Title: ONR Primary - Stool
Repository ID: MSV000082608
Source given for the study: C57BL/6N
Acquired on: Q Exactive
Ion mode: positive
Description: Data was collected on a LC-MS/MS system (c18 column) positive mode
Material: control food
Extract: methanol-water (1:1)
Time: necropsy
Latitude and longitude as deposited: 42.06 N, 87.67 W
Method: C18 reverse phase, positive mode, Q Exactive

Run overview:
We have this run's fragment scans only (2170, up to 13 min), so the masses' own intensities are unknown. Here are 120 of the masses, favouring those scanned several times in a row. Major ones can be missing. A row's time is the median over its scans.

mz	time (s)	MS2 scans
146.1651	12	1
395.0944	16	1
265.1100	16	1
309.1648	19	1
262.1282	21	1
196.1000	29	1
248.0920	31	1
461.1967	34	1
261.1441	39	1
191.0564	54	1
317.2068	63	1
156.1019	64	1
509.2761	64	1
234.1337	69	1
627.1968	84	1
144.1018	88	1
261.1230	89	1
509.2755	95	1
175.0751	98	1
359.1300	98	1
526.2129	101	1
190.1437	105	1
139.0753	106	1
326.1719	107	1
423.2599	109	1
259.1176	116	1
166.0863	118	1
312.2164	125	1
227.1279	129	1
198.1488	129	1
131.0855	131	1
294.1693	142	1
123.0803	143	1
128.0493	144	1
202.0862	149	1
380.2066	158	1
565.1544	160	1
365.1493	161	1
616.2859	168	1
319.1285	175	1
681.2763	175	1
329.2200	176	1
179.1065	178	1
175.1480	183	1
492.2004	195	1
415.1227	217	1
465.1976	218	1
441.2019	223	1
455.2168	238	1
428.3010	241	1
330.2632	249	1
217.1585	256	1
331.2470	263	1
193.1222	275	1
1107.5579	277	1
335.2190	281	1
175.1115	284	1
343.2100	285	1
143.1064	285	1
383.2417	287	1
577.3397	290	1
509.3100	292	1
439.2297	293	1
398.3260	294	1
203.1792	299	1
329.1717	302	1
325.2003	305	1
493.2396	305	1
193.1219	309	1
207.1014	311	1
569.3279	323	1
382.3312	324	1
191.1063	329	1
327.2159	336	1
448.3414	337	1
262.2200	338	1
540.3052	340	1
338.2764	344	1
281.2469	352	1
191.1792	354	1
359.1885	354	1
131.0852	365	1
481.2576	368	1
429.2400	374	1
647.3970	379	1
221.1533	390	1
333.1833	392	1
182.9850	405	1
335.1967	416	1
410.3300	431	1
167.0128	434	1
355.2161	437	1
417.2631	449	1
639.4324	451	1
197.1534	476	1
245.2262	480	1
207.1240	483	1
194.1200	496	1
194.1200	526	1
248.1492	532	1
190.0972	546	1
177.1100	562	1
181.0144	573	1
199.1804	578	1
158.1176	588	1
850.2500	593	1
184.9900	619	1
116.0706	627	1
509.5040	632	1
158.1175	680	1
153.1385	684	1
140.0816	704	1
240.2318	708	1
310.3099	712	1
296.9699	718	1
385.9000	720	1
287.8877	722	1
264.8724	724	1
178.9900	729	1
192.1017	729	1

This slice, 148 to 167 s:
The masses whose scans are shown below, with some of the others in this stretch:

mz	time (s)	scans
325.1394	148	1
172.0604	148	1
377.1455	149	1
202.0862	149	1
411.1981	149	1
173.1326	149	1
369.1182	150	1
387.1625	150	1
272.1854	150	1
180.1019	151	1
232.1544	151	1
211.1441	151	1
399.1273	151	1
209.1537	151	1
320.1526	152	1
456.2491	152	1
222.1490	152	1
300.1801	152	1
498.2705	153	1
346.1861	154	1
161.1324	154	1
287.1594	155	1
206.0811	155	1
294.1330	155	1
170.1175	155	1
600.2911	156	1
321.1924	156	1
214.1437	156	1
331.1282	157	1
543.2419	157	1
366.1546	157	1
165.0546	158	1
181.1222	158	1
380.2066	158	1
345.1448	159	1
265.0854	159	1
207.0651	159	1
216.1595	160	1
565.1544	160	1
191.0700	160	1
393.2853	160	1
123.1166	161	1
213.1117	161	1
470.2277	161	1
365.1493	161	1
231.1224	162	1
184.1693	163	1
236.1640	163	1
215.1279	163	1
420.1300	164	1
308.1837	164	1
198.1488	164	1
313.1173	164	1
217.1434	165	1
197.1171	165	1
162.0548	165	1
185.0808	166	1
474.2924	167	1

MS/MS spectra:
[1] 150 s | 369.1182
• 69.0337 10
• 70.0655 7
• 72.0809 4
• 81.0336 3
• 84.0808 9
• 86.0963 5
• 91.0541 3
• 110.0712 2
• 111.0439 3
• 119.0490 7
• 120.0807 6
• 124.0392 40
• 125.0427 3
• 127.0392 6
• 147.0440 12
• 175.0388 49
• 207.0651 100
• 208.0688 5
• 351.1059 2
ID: The ion is C17H21O9+. Confidence 1.00. Class: Cinnamic acids and derivatives.
Assigned peaks: m/z 69.0337 C4H5O+; m/z 119.0490 C8H7O+; m/z 127.0392 C6H7O3+; m/z 147.0440 C9H7O2+; m/z 175.0388 C10H7O3+ (C7H14O6 lost); m/z 207.0651 C11H11O4+ (C6H10O5 lost)

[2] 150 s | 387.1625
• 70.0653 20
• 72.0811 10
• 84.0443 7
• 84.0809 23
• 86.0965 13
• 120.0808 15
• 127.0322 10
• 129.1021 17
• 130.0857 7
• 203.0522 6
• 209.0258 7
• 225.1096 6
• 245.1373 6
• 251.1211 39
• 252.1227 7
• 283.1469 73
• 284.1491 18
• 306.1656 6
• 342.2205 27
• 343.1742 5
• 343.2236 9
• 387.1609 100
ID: Small ions: 129.1021 C6H13N2O+, 120.0808 C8H10N+, 86.0965 C5H12N+, 84.0809 C5H10N+, 84.0443 C4H6NO+, 72.0811 C4H10N+, 70.0653 C4H8N+.

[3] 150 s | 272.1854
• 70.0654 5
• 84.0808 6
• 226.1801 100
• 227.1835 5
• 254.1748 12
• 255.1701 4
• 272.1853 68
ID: Ion C14H26NO4+, likely [M+H]+ of C14H25NO4; structure open. Confidence 0.93. Class: Carboxylic acids and derivatives.
Assigned peaks: m/z 70.0654 C4H8N+; m/z 84.0808 C5H10N+ (C9H16O4 lost); m/z 226.1801 C13H24NO2+ (CH2O2 lost); m/z 254.1748 C14H24NO3+ (H2O lost); m/z 272.1853 C14H26NO4+ precursor

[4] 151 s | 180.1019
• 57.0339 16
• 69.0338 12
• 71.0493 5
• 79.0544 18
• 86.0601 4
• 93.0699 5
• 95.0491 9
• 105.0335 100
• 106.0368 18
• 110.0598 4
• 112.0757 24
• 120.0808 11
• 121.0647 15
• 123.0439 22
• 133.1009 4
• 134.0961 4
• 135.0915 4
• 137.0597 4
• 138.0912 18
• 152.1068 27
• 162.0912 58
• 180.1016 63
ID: The ion is C10H14NO2+. Confidence 1.00.
Assigned peaks: m/z 57.0339 C3H5O+ (C7H9NO lost); m/z 69.0338 C4H5O+ (C6H9NO lost); m/z 71.0493 C4H7O+ (C6H7NO lost); m/z 79.0544 C6H7+ (C4H7NO2 lost); m/z 86.0601 C4H8NO+ (C6H6O lost); m/z 93.0699 C7H9+ (C3H5NO2 lost); m/z 95.0491 C6H7O+ (C4H7NO lost); m/z 105.0335 C7H5O+ (C3H9NO lost); m/z 110.0598 C6H8NO+ (C4H6O lost); m/z 112.0757 C6H10NO+ (C4H4O lost); m/z 120.0808 C8H10N+ (C2H4O2 lost); m/z 121.0647 C8H9O+ (C2H5NO lost); m/z 123.0439 C7H7O2+ (C3H7N lost); m/z 137.0597 C8H9O2+ (C2H5N lost); m/z 138.0912 C8H12NO+ (C2H2O lost); m/z 152.1068 C9H14NO+ (CO lost); m/z 162.0912 C10H12NO+ (H2O lost); m/z 180.1016 C10H14NO2+ precursor

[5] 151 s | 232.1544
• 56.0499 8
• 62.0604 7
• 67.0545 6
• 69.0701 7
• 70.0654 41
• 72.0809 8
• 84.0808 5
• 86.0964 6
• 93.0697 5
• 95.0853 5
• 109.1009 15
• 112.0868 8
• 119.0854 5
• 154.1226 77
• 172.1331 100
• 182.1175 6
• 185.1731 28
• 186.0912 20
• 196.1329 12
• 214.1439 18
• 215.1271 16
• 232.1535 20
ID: The ion is C11H22NO4+. Confidence 0.99.
Assigned peaks: m/z 56.0499 C3H6N+ (C8H16O4 lost); m/z 62.0604 C2H8NO+ (C9H14O3 lost); m/z 67.0545 C5H7+ (C6H15NO4 lost); m/z 69.0701 C5H9+ (C6H13NO4 lost); m/z 70.0654 C4H8N+ (C7H14O4 lost); m/z 72.0809 C4H10N+ (C7H12O4 lost); m/z 84.0808 C5H10N+ (C6H12O4 lost); m/z 86.0964 C5H12N+ (C6H10O4 lost); m/z 93.0697 C7H9+; m/z 95.0853 C7H11+ (C4H11NO4 lost); m/z 109.1009 C8H13+ (C3H9NO4 lost); m/z 119.0854 C9H11+; m/z 154.1226 C9H16NO+ (C2H6O3 lost); m/z 172.1331 C9H18NO2+ (C2H4O2 lost); m/z 182.1175 C10H16NO2+; m/z 196.1329 C11H18NO2+ (2 H2O lost); m/z 214.1439 C11H20NO3+ (H2O lost); m/z 215.1271 C11H19O4+ (NH3 lost); m/z 232.1535 C11H22NO4+ precursor

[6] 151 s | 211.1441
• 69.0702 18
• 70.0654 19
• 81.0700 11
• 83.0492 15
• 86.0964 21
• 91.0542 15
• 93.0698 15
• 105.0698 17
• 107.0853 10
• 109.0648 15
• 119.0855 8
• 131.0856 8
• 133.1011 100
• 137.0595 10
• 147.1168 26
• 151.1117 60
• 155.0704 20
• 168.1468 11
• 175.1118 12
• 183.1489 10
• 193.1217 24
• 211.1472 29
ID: Tentative composition C11H19N2O2+. Another ion of the same compound would help confirm this. Confidence 0.78.
Assigned peaks: m/z 69.0702 C5H9+ (C6H10N2O2 lost); m/z 70.0654 C4H8N+ (C7H11NO2 lost); m/z 81.0700 C6H9+ (C5H10N2O2 lost); m/z 83.0492 C5H7O+ (C6H12N2O lost); m/z 86.0964 C5H12N+ (C6H7NO2 lost); m/z 91.0542 C7H7+ (C4H12N2O2 lost); m/z 93.0698 C7H9+ (C4H10N2O2 lost); m/z 105.0698 C8H9+ (C3H10N2O2 lost); m/z 107.0853 C8H11+ (C3H8N2O2 lost); m/z 109.0648 C7H9O+ (C4H10N2O lost); m/z 119.0855 C9H11+ (C2H8N2O2 lost); m/z 131.0856 C10H11+; m/z 133.1011 C10H13+ (CH6N2O2 lost); m/z 137.0595 C8H9O2+ (C3H10N2 lost); m/z 151.1117 C10H15O+ (CH4N2O lost); m/z 183.1489 C10H19N2O+ (CO lost)

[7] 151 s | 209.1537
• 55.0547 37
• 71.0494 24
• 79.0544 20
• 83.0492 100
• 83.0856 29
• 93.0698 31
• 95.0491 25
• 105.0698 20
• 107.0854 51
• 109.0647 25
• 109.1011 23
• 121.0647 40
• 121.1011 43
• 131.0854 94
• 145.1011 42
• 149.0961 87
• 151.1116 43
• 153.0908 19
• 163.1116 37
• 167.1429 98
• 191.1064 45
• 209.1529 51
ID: The ion is C13H21O2+. Confidence 1.00.
Assigned peaks: m/z 55.0547 C4H7+ (C9H14O2 lost); m/z 71.0494 C4H7O+ (C9H14O lost); m/z 79.0544 C6H7+ (C7H14O2 lost); m/z 83.0492 C5H7O+ (C8H14O lost); m/z 83.0856 C6H11+ (C7H10O2 lost); m/z 93.0698 C7H9+ (C6H12O2 lost); m/z 95.0491 C6H7O+ (C7H14O lost); m/z 105.0698 C8H9+ (C5H12O2 lost); m/z 107.0854 C8H11+ (C5H10O2 lost); m/z 109.0647 C7H9O+ (C6H12O lost); m/z 109.1011 C8H13+ (C5H8O2 lost); m/z 121.0647 C8H9O+ (C5H12O lost); m/z 121.1011 C9H13+ (C4H8O2 lost); m/z 131.0854 C10H11+; m/z 145.1011 C11H13+; m/z 149.0961 C10H13O+ (C3H8O lost); m/z 151.1116 C10H15O+ (C3H6O lost); m/z 153.0908 C9H13O2+ (C4H8 lost); m/z 163.1116 C11H15O+ (C2H6O lost); m/z 167.1429 C11H19O+ (C2H2O lost); m/z 209.1529 C13H21O2+ precursor

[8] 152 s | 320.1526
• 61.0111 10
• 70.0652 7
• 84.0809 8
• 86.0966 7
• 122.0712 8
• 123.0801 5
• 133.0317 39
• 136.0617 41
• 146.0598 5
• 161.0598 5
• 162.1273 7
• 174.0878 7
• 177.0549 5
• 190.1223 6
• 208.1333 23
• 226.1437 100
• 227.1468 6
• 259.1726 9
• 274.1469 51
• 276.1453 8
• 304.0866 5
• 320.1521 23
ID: Ion C14H26NO5S+, likely [M+H]+ of C14H25NO5S; structure open. Confidence 0.97. Class: Carboxylic acids and derivatives.
Possible structures for C14H25NO5S [M+H]+ (probability): 0.16 CSCCC(NC(=O)CCCCCCCC(=O)O)C(=O)O (in silico); 0.84 other
Assigned peaks: m/z 61.0111 C2H5S+; m/z 70.0652 C4H8N+; m/z 84.0809 C5H10N+; m/z 86.0966 C5H12N+; m/z 123.0801 C8H11O+ (C6H15NO4S lost); m/z 133.0317 C5H9O2S+ (C9H17NO3 lost); m/z 146.0598 C9H8NO+; m/z 161.0598 C10H9O2+; m/z 162.1273 C11H16N+; m/z 190.1223 C12H16NO+; m/z 208.1333 C12H18NO2+; m/z 226.1437 C12H20NO3+ (C2H6O2S lost); m/z 274.1469 C13H24NO3S+ (CH2O2 lost); m/z 320.1521 C14H26NO5S+ precursor

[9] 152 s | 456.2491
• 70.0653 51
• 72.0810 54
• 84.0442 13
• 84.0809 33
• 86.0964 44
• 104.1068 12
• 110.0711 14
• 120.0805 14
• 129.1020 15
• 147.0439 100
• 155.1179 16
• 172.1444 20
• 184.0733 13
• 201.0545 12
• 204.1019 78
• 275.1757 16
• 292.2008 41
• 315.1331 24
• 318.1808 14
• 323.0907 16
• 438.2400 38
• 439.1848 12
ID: Ion C25H34N3O5+, likely [M+H]+ of C25H33N3O5; structure open. Confidence 0.89.
Assigned peaks: m/z 70.0653 C4H8N+; m/z 72.0810 C4H10N+; m/z 84.0442 C4H6NO+; m/z 84.0809 C5H10N+; m/z 86.0964 C5H12N+; m/z 104.1068 C5H14NO+; m/z 110.0711 C5H8N3+; m/z 120.0805 C8H10N+; m/z 129.1020 C6H13N2O+; m/z 147.0439 C9H7O2+; m/z 155.1179 C8H15N2O+; m/z 172.1444 C8H18N3O+; m/z 201.0545 C12H9O3+; m/z 204.1019 C12H14NO2+; m/z 275.1757 C16H23N2O2+ (C9H11NO3 lost); m/z 292.2008 C16H26N3O2+ (C9H8O3 lost); m/z 315.1331 C17H19N2O4+ (C8H15NO lost); m/z 318.1808 C17H24N3O3+ (C8H10O2 lost); m/z 438.2400 C25H32N3O4+ (H2O lost)

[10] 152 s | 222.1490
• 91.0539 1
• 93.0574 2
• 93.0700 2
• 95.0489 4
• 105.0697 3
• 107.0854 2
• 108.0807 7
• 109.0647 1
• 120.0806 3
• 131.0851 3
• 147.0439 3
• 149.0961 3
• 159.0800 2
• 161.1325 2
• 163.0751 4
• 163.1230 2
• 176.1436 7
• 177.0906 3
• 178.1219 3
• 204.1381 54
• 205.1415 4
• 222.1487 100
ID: The ion is C13H20NO2+. Confidence 0.96.
Assigned peaks: m/z 95.0489 C6H7O+ (C7H13NO lost); m/z 105.0697 C8H9+ (C5H11NO2 lost); m/z 107.0854 C8H11+ (C5H9NO2 lost); m/z 108.0807 C7H10N+ (C6H10O2 lost); m/z 120.0806 C8H10N+ (C5H10O2 lost); m/z 131.0851 C10H11+ (C3H9NO2 lost); m/z 149.0961 C10H13O+ (C3H7NO lost); m/z 159.0800 C11H11O+; m/z 163.0751 C10H11O2+ (C3H9N lost); m/z 176.1436 C12H18N+ (CH2O2 lost); m/z 177.0906 C11H13O2+ (C2H7N lost); m/z 178.1219 C11H16NO+ (C2H4O lost); m/z 204.1381 C13H18NO+ (H2O lost); m/z 222.1487 C13H20NO2+ precursor

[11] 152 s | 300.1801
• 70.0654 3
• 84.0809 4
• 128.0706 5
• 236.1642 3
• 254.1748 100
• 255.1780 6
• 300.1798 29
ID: The ion is C15H26NO5+. Confidence 1.00. Class: Carboxylic acids and derivatives.
Assigned peaks: m/z 84.0809 C5H10N+; m/z 128.0706 C6H10NO2+ (C9H16O3 lost); m/z 254.1748 C14H24NO3+ (CH2O2 lost); m/z 300.1798 C15H26NO5+ precursor

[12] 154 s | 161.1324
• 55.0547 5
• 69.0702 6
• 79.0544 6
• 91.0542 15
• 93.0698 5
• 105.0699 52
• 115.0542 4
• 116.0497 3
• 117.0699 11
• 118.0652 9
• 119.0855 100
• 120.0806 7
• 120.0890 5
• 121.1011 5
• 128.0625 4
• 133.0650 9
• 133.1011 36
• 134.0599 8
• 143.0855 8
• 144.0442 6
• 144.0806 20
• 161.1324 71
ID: The ion is C12H17+. Confidence 1.00.
Possible structures for C12H18O [M+H-H2O]+ (probability): 0.08 1-ethenyl-2-methyl-5-prop-1-en-2-ylcyclohex-2-en-1-ol, C=CC1(O)CC(C(=C)C)CC=C1C; 0.07 CC1(C)C2CC=C(C3(O)CC3)C1C2; 0.04 3-(6,6-dimethyl-2-bicyclo[3.1.1]hept-2-enyl)prop-2-en-1-ol, CC1(C)C2CC=C(C=CCO)C1C2; 0.03 4,7-dimethyl-2,3,4,4a,5,6-hexahydronaphthalen-2-ol, CC1=CC2=CC(O)CC(C)C2CC1; 0.78 other
Assigned peaks: m/z 55.0547 C4H7+ (C8H10 lost); m/z 69.0702 C5H9+ (C7H8 lost); m/z 79.0544 C6H7+ (C6H10 lost); m/z 91.0542 C7H7+ (C5H10 lost); m/z 93.0698 C7H9+ (C5H8 lost); m/z 105.0699 C8H9+ (C4H8 lost); m/z 117.0699 C9H9+ (C3H8 lost); m/z 119.0855 C9H11+ (C3H6 lost); m/z 121.1011 C9H13+ (C3H4 lost); m/z 133.1011 C10H13+ (C2H4 lost); m/z 161.1324 C12H17+ precursor

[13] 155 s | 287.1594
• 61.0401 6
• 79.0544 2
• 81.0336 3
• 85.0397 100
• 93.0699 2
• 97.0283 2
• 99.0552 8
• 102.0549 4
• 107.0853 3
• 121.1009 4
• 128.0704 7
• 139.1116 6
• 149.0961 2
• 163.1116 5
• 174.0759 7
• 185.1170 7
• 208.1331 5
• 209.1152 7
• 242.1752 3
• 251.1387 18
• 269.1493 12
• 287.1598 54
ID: Tentative composition C13H23N2O5+. Confidence 0.72.
Assigned peaks: m/z 85.0397 C3H5N2O+; m/z 99.0552 C4H7N2O+ (C9H16O4 lost); m/z 128.0704 C6H10NO2+ (C7H13NO3 lost); m/z 139.1116 C9H15O+ (C4H8N2O4 lost); m/z 163.1116 C11H15O+ (C2H8N2O4 lost); m/z 174.0759 C7H12NO4+ (C6H11NO lost); m/z 185.1170 C10H17O3+ (C3H6N2O2 lost); m/z 208.1331 C12H18NO2+ (CH5NO3 lost); m/z 251.1387 C13H19N2O3+ (2 H2O lost); m/z 269.1493 C13H21N2O4+ (H2O lost); m/z 287.1598 C13H23N2O5+ precursor

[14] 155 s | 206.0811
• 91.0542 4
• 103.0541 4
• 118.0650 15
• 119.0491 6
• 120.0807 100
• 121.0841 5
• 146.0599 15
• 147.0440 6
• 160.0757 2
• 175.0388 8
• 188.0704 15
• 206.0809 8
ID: The ion is C11H12NO3+. Confidence 1.00.
Assigned peaks: m/z 118.0650 C8H8N+ (C3H4O3 lost); m/z 119.0491 C8H7O+ (C3H5NO2 lost); m/z 120.0807 C8H10N+ (C3H2O3 lost); m/z 146.0599 C9H8NO+ (C2H4O2 lost); m/z 147.0440 C9H7O2+ (C2H5NO lost); m/z 175.0388 C10H7O3+ (CH5N lost); m/z 188.0704 C11H10NO2+ (H2O lost); m/z 206.0809 C11H12NO3+ precursor

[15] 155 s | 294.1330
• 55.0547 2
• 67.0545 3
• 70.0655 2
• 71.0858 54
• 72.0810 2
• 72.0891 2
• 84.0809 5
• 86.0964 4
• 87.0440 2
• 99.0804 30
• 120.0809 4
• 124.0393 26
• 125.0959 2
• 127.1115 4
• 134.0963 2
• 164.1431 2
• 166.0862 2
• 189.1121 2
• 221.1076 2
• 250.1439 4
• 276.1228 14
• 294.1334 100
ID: The ion is C15H20NO5+. Confidence 0.99.
Assigned peaks: m/z 67.0545 C5H7+; m/z 71.0858 C5H11+; m/z 84.0809 C5H10N+; m/z 86.0964 C5H12N+; m/z 99.0804 C6H11O+ (C9H9NO4 lost); m/z 120.0809 C8H10N+ (C7H10O5 lost); m/z 124.0393 C6H6NO2+ (C9H14O3 lost); m/z 127.1115 C8H15O+ (C7H5NO4 lost); m/z 166.0862 C9H12NO2+ (C6H8O3 lost); m/z 250.1439 C14H20NO3+ (CO2 lost); m/z 276.1228 C15H18NO4+ (H2O lost); m/z 294.1334 C15H20NO5+ precursor

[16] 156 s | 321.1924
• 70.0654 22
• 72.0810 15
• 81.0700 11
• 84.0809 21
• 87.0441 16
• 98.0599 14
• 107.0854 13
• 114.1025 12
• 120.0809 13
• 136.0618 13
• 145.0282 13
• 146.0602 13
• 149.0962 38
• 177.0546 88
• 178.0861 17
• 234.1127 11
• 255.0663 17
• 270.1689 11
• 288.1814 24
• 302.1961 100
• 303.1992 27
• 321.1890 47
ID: Ion C16H25N4O3+, likely [M+H]+ of C16H24N4O3; structure open. Confidence 0.86. Class: Cinnamic acids and derivatives. This scan alone may not settle the call.
Possible structures for C16H24N4O3 [M+H]+ (probability): 0.16 CN=C(N)NCCCCNC(=O)C=Cc1ccc(O)c(OC)c1 (in silico); 0.84 other
Assigned peaks: m/z 70.0654 C4H8N+; m/z 72.0810 C4H10N+; m/z 81.0700 C6H9+; m/z 84.0809 C5H10N+; m/z 87.0441 C4H7O2+; m/z 98.0599 C5H8NO+; m/z 107.0854 C8H11+; m/z 114.1025 C5H12N3+; m/z 120.0809 C8H10N+; m/z 145.0282 C9H5O2+ (C7H20N4O lost); m/z 146.0602 C9H8NO+ (C7H17N3O2 lost); m/z 149.0962 C10H13O+ (C6H12N4O2 lost); m/z 177.0546 C10H9O3+ (C6H16N4 lost); m/z 178.0861 C10H12NO2+ (C6H13N3O lost); m/z 234.1127 C13H16NO3+ (C3H9N3 lost); m/z 270.1689 C12H22N4O3+•; m/z 321.1890 C16H25N4O3+ precursor

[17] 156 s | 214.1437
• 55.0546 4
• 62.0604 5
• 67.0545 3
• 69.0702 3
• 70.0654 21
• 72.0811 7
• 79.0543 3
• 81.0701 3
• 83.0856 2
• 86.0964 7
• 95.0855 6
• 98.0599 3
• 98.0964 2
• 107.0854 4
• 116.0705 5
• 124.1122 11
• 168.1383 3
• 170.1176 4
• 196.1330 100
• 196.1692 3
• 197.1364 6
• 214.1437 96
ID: The ion is C11H20NO3+. Confidence 0.99.
Assigned peaks: m/z 62.0604 C2H8NO+ (C9H12O2 lost); m/z 70.0654 C4H8N+ (C7H12O3 lost); m/z 72.0811 C4H10N+ (C7H10O3 lost); m/z 86.0964 C5H12N+ (C6H8O3 lost); m/z 95.0855 C7H11+ (C4H9NO3 lost); m/z 116.0705 C5H10NO2+ (C6H10O lost); m/z 124.1122 C8H14N+ (C3H6O3 lost); m/z 170.1176 C9H16NO2+ (C2H4O lost); m/z 196.1330 C11H18NO2+ (H2O lost); m/z 214.1437 C11H20NO3+ precursor

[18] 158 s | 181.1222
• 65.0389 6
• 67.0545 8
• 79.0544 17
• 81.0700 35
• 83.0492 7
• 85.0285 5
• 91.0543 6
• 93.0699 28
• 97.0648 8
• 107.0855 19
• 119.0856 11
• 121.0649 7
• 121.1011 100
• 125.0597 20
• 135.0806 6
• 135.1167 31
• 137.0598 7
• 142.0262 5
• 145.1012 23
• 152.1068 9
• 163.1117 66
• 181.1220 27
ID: Ion C11H17O2+, likely [M+H]+ of C11H16O2; structure open. Confidence 0.81.
Assigned peaks: m/z 65.0389 C5H5+ (C6H12O2 lost); m/z 67.0545 C5H7+ (C6H10O2 lost); m/z 79.0544 C6H7+ (C5H10O2 lost); m/z 81.0700 C6H9+ (C5H8O2 lost); m/z 83.0492 C5H7O+ (C6H10O lost); m/z 85.0285 C4H5O2+ (C7H12 lost); m/z 91.0543 C7H7+ (C4H10O2 lost); m/z 93.0699 C7H9+ (C4H8O2 lost); m/z 97.0648 C6H9O+ (C5H8O lost); m/z 107.0855 C8H11+ (C3H6O2 lost); m/z 119.0856 C9H11+ (C2H6O2 lost); m/z 121.0649 C8H9O+ (C3H8O lost); m/z 121.1011 C9H13+ (C2H4O2 lost); m/z 125.0597 C7H9O2+ (C4H8 lost); m/z 135.0806 C9H11O+ (C2H6O lost); m/z 135.1167 C10H15+ (CH2O2 lost); m/z 137.0598 C8H9O2+ (C3H8 lost); m/z 145.1012 C11H13+ (2 H2O lost); m/z 163.1117 C11H15O+ (H2O lost); m/z 181.1220 C11H17O2+ precursor

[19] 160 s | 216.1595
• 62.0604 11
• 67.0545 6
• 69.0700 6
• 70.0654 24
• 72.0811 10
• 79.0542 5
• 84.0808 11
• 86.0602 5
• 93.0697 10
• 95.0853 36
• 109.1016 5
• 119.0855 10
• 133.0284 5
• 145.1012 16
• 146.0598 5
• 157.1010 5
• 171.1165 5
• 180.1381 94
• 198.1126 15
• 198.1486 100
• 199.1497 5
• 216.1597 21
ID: Ion C11H22NO3+, likely [M+H]+ of C11H21NO3; structure open. This scan alone may not settle the call. Confidence 0.84.
Assigned peaks: m/z 62.0604 C2H8NO+ (C9H14O2 lost); m/z 67.0545 C5H7+ (C6H15NO3 lost); m/z 69.0700 C5H9+ (C6H13NO3 lost); m/z 70.0654 C4H8N+ (C7H14O3 lost); m/z 72.0811 C4H10N+ (C7H12O3 lost); m/z 79.0542 C6H7+; m/z 84.0808 C5H10N+ (C6H12O3 lost); m/z 86.0602 C4H8NO+ (C7H14O2 lost); m/z 93.0697 C7H9+; m/z 95.0853 C7H11+ (C4H11NO3 lost); m/z 109.1016 C8H13+ (C3H9NO3 lost); m/z 119.0855 C9H11+; m/z 145.1012 C11H13+; m/z 180.1381 C11H18NO+ (2 H2O lost); m/z 198.1486 C11H20NO2+ (H2O lost); m/z 216.1597 C11H22NO3+ precursor

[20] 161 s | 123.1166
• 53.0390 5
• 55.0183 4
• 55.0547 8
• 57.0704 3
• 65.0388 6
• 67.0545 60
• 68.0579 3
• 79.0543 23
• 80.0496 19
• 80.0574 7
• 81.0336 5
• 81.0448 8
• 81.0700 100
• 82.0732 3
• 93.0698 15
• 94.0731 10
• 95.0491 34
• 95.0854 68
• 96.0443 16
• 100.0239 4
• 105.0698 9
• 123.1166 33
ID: The ion is C9H15+. Confidence 1.00.
Assigned peaks: m/z 53.0390 C4H5+ (C5H10 lost); m/z 55.0547 C4H7+ (C5H8 lost); m/z 65.0388 C5H5+ (C4H10 lost); m/z 67.0545 C5H7+ (C4H8 lost); m/z 79.0543 C6H7+ (C3H8 lost); m/z 81.0700 C6H9+ (C3H6 lost); m/z 93.0698 C7H9+ (C2H6 lost); m/z 95.0854 C7H11+ (C2H4 lost); m/z 123.1166 C9H15+ precursor

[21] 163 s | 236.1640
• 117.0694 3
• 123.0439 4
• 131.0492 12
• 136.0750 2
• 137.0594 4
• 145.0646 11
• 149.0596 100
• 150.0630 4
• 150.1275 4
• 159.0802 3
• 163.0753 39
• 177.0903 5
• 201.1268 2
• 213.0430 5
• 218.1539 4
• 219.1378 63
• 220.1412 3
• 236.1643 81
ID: The ion is C14H22NO2+. Confidence 1.00. Class: Tetrahydroisoquinolines.
Assigned peaks: m/z 149.0596 C9H9O2+ (C5H13N lost); m/z 150.1275 C10H16N+ (C4H6O2 lost); m/z 163.0753 C10H11O2+ (C4H11N lost); m/z 177.0903 C11H13O2+ (C3H9N lost); m/z 219.1378 C14H19O2+ (NH3 lost); m/z 236.1643 C14H22NO2+ precursor

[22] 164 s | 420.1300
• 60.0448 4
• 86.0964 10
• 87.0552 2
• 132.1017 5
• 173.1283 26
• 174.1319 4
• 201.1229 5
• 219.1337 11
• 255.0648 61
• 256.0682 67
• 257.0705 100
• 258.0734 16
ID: Small ions: 173.1283 C8H17N2O2+, 132.1017 C6H14NO2+, 86.0964 C5H12N+.

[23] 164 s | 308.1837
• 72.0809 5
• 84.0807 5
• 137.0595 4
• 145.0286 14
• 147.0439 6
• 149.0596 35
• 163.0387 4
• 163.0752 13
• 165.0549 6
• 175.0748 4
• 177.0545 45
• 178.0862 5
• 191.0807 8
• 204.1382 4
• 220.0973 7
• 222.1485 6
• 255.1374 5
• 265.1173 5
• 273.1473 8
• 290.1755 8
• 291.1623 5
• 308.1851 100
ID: Probably not a sample metabolite as such: calcium adduct ion, CaC17H32S+. Confidence 0.51.

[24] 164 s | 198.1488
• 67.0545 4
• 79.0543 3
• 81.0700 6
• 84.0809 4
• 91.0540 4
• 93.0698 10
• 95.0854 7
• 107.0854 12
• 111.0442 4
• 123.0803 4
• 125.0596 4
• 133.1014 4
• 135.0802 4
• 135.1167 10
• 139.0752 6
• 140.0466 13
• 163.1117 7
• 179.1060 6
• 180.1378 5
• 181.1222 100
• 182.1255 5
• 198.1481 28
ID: The ion is C11H20NO2+. Confidence 1.00.
Assigned peaks: m/z 81.0700 C6H9+ (C5H11NO2 lost); m/z 93.0698 C7H9+ (C4H11NO2 lost); m/z 95.0854 C7H11+ (C4H9NO2 lost); m/z 107.0854 C8H11+ (C3H9NO2 lost); m/z 123.0803 C8H11O+ (C3H9NO lost); m/z 133.1014 C10H13+; m/z 135.0802 C9H11O+; m/z 135.1167 C10H15+ (CH5NO2 lost); m/z 139.0752 C8H11O2+ (C3H9N lost); m/z 163.1117 C11H15O+ (H2O + NH3 lost); m/z 180.1378 C11H18NO+ (H2O lost); m/z 181.1222 C11H17O2+ (NH3 lost); m/z 198.1481 C11H20NO2+ precursor

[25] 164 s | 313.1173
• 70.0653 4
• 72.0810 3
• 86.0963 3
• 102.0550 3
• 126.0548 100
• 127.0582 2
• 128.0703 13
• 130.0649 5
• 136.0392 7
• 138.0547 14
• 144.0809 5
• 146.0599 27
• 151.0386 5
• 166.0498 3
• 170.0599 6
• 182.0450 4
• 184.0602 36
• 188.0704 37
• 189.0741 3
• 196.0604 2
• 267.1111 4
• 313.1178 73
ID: [M+H]+ of C17H16N2O4; best candidate, uncertain: Calipyridone C, Cc1cc(O)cc(=O)n1C(Cc1c[nH]c2ccccc12)C(=O)O. Confidence 0.50.
Possible structures for C17H16N2O4 [M+H]+ (probability): 0.50 Calipyridone C, Cc1cc(O)cc(=O)n1C(Cc1c[nH]c2ccccc12)C(=O)O; 0.03 2-(2,6-dihydroxyanilino)-3-(1H-indol-3-yl)propanoic acid, O=C(O)C(Cc1c[nH]c2ccccc12)Nc1c(O)cccc1O; 0.47 other
Assigned peaks: m/z 70.0653 C4H8N+; m/z 126.0548 C6H8NO2+ (C11H9NO2 lost); m/z 128.0703 C6H10NO2+ (C11H7NO2 lost); m/z 130.0649 C9H8N+ (C8H9NO4 lost); m/z 136.0392 C7H6NO2+ (C10H11NO2 lost); m/z 138.0547 C7H8NO2+ (C10H9NO2 lost); m/z 144.0809 C10H10N+ (C7H7NO4 lost); m/z 146.0599 C9H8NO+ (C8H9NO3 lost); m/z 151.0386 C8H7O3+ (C9H10N2O lost); m/z 170.0599 C11H8NO+ (C6H9NO3 lost); m/z 184.0602 C8H10NO4+ (C9H7N lost); m/z 188.0704 C11H10NO2+ (C6H7NO2 lost); m/z 313.1178 C17H17N2O4+ precursor

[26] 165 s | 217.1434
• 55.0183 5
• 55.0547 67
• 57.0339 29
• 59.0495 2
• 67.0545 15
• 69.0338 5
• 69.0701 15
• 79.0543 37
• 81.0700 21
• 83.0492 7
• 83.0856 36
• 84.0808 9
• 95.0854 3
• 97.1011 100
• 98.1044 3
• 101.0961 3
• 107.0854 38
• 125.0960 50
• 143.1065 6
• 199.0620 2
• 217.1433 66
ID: A weak lead: MG 8:0;O, C11H22O5, [M+H-H2O]+. Confidence 0.78.
Assigned peaks: m/z 55.0183 C3H3O+ (C8H18O3 lost); m/z 55.0547 C4H7+ (C7H14O4 lost); m/z 57.0339 C3H5O+ (C8H16O3 lost); m/z 67.0545 C5H7+ (C6H14O4 lost); m/z 69.0338 C4H5O+ (C7H16O3 lost); m/z 69.0701 C5H9+ (C6H12O4 lost); m/z 79.0543 C6H7+; m/z 81.0700 C6H9+ (C5H12O4 lost); m/z 83.0492 C5H7O+ (C6H14O3 lost); m/z 83.0856 C6H11+ (C5H10O4 lost); m/z 97.1011 C7H13+ (C4H8O4 lost); m/z 107.0854 C8H11+; m/z 125.0960 C8H13O+ (C3H8O3 lost); m/z 143.1065 C8H15O2+ (C3H6O2 lost); m/z 217.1433 C11H21O4+ precursor

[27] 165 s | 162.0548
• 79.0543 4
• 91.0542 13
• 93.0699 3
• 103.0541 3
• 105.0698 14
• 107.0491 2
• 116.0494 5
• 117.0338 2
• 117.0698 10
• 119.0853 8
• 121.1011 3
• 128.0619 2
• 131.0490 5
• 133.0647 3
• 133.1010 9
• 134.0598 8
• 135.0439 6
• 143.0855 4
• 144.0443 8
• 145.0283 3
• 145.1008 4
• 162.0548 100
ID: Tentative composition C9H8NO2+.

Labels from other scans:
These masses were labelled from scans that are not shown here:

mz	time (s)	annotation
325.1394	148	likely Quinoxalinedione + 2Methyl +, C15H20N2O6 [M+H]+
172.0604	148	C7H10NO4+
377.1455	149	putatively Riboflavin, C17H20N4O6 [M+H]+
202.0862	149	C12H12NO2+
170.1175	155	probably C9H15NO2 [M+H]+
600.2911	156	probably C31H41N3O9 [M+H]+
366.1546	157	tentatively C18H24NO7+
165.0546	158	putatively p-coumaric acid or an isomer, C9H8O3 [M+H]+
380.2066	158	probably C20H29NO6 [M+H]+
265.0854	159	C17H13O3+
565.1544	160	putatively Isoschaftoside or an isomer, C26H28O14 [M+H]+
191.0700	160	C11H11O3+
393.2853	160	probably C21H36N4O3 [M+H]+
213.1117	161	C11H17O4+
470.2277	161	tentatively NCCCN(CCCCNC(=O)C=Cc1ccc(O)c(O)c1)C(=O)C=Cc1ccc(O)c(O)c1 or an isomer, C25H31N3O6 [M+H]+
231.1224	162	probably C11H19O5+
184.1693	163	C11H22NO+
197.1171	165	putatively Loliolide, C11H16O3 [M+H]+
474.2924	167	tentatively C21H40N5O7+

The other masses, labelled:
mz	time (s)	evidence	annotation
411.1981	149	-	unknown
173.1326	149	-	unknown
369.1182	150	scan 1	C17H21O9+
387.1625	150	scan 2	unknown
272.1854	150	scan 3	probably C14H25NO4 [M+H]+
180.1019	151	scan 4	C10H14NO2+
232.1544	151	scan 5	C11H22NO4+
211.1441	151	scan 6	tentatively C11H19N2O2+
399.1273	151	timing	probably [M+Na]+ of the molecule that gives 377.1455 (putatively Riboflavin)
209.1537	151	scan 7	C13H21O2+
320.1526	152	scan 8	probably C14H25NO5S [M+H]+
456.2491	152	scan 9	probably C25H33N3O5 [M+H]+
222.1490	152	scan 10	C13H20NO2+
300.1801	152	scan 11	C15H26NO5+
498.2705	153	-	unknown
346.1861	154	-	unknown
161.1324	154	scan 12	C12H17+
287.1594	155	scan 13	tentatively C13H23N2O5+
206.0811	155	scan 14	C11H12NO3+
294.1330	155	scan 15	C15H20NO5+
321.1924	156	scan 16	probably C16H24N4O3 [M+H]+
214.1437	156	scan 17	C11H20NO3+
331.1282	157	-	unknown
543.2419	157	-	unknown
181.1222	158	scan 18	probably C11H16O2 [M+H]+
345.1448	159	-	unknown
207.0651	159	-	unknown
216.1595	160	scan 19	probably C11H21NO3 [M+H]+
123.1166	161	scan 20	C9H15+
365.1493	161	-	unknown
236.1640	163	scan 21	C14H22NO2+
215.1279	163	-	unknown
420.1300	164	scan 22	unknown
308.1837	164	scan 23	probably a calcium adduct ion
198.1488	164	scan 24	C11H20NO2+
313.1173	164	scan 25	tentatively Calipyridone C, C17H16N2O4 [M+H]+
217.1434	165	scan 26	tentatively MG 8:0;O, C11H22O5 [M+H-H2O]+
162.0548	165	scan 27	tentatively C9H8NO2+
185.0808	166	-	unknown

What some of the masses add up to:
- At 149 s, 2 masses probably come from one molecule, putatively Riboflavin (C17H20N4O6): 377.1455 [M+H]+ and 399.1273 [M+Na]+.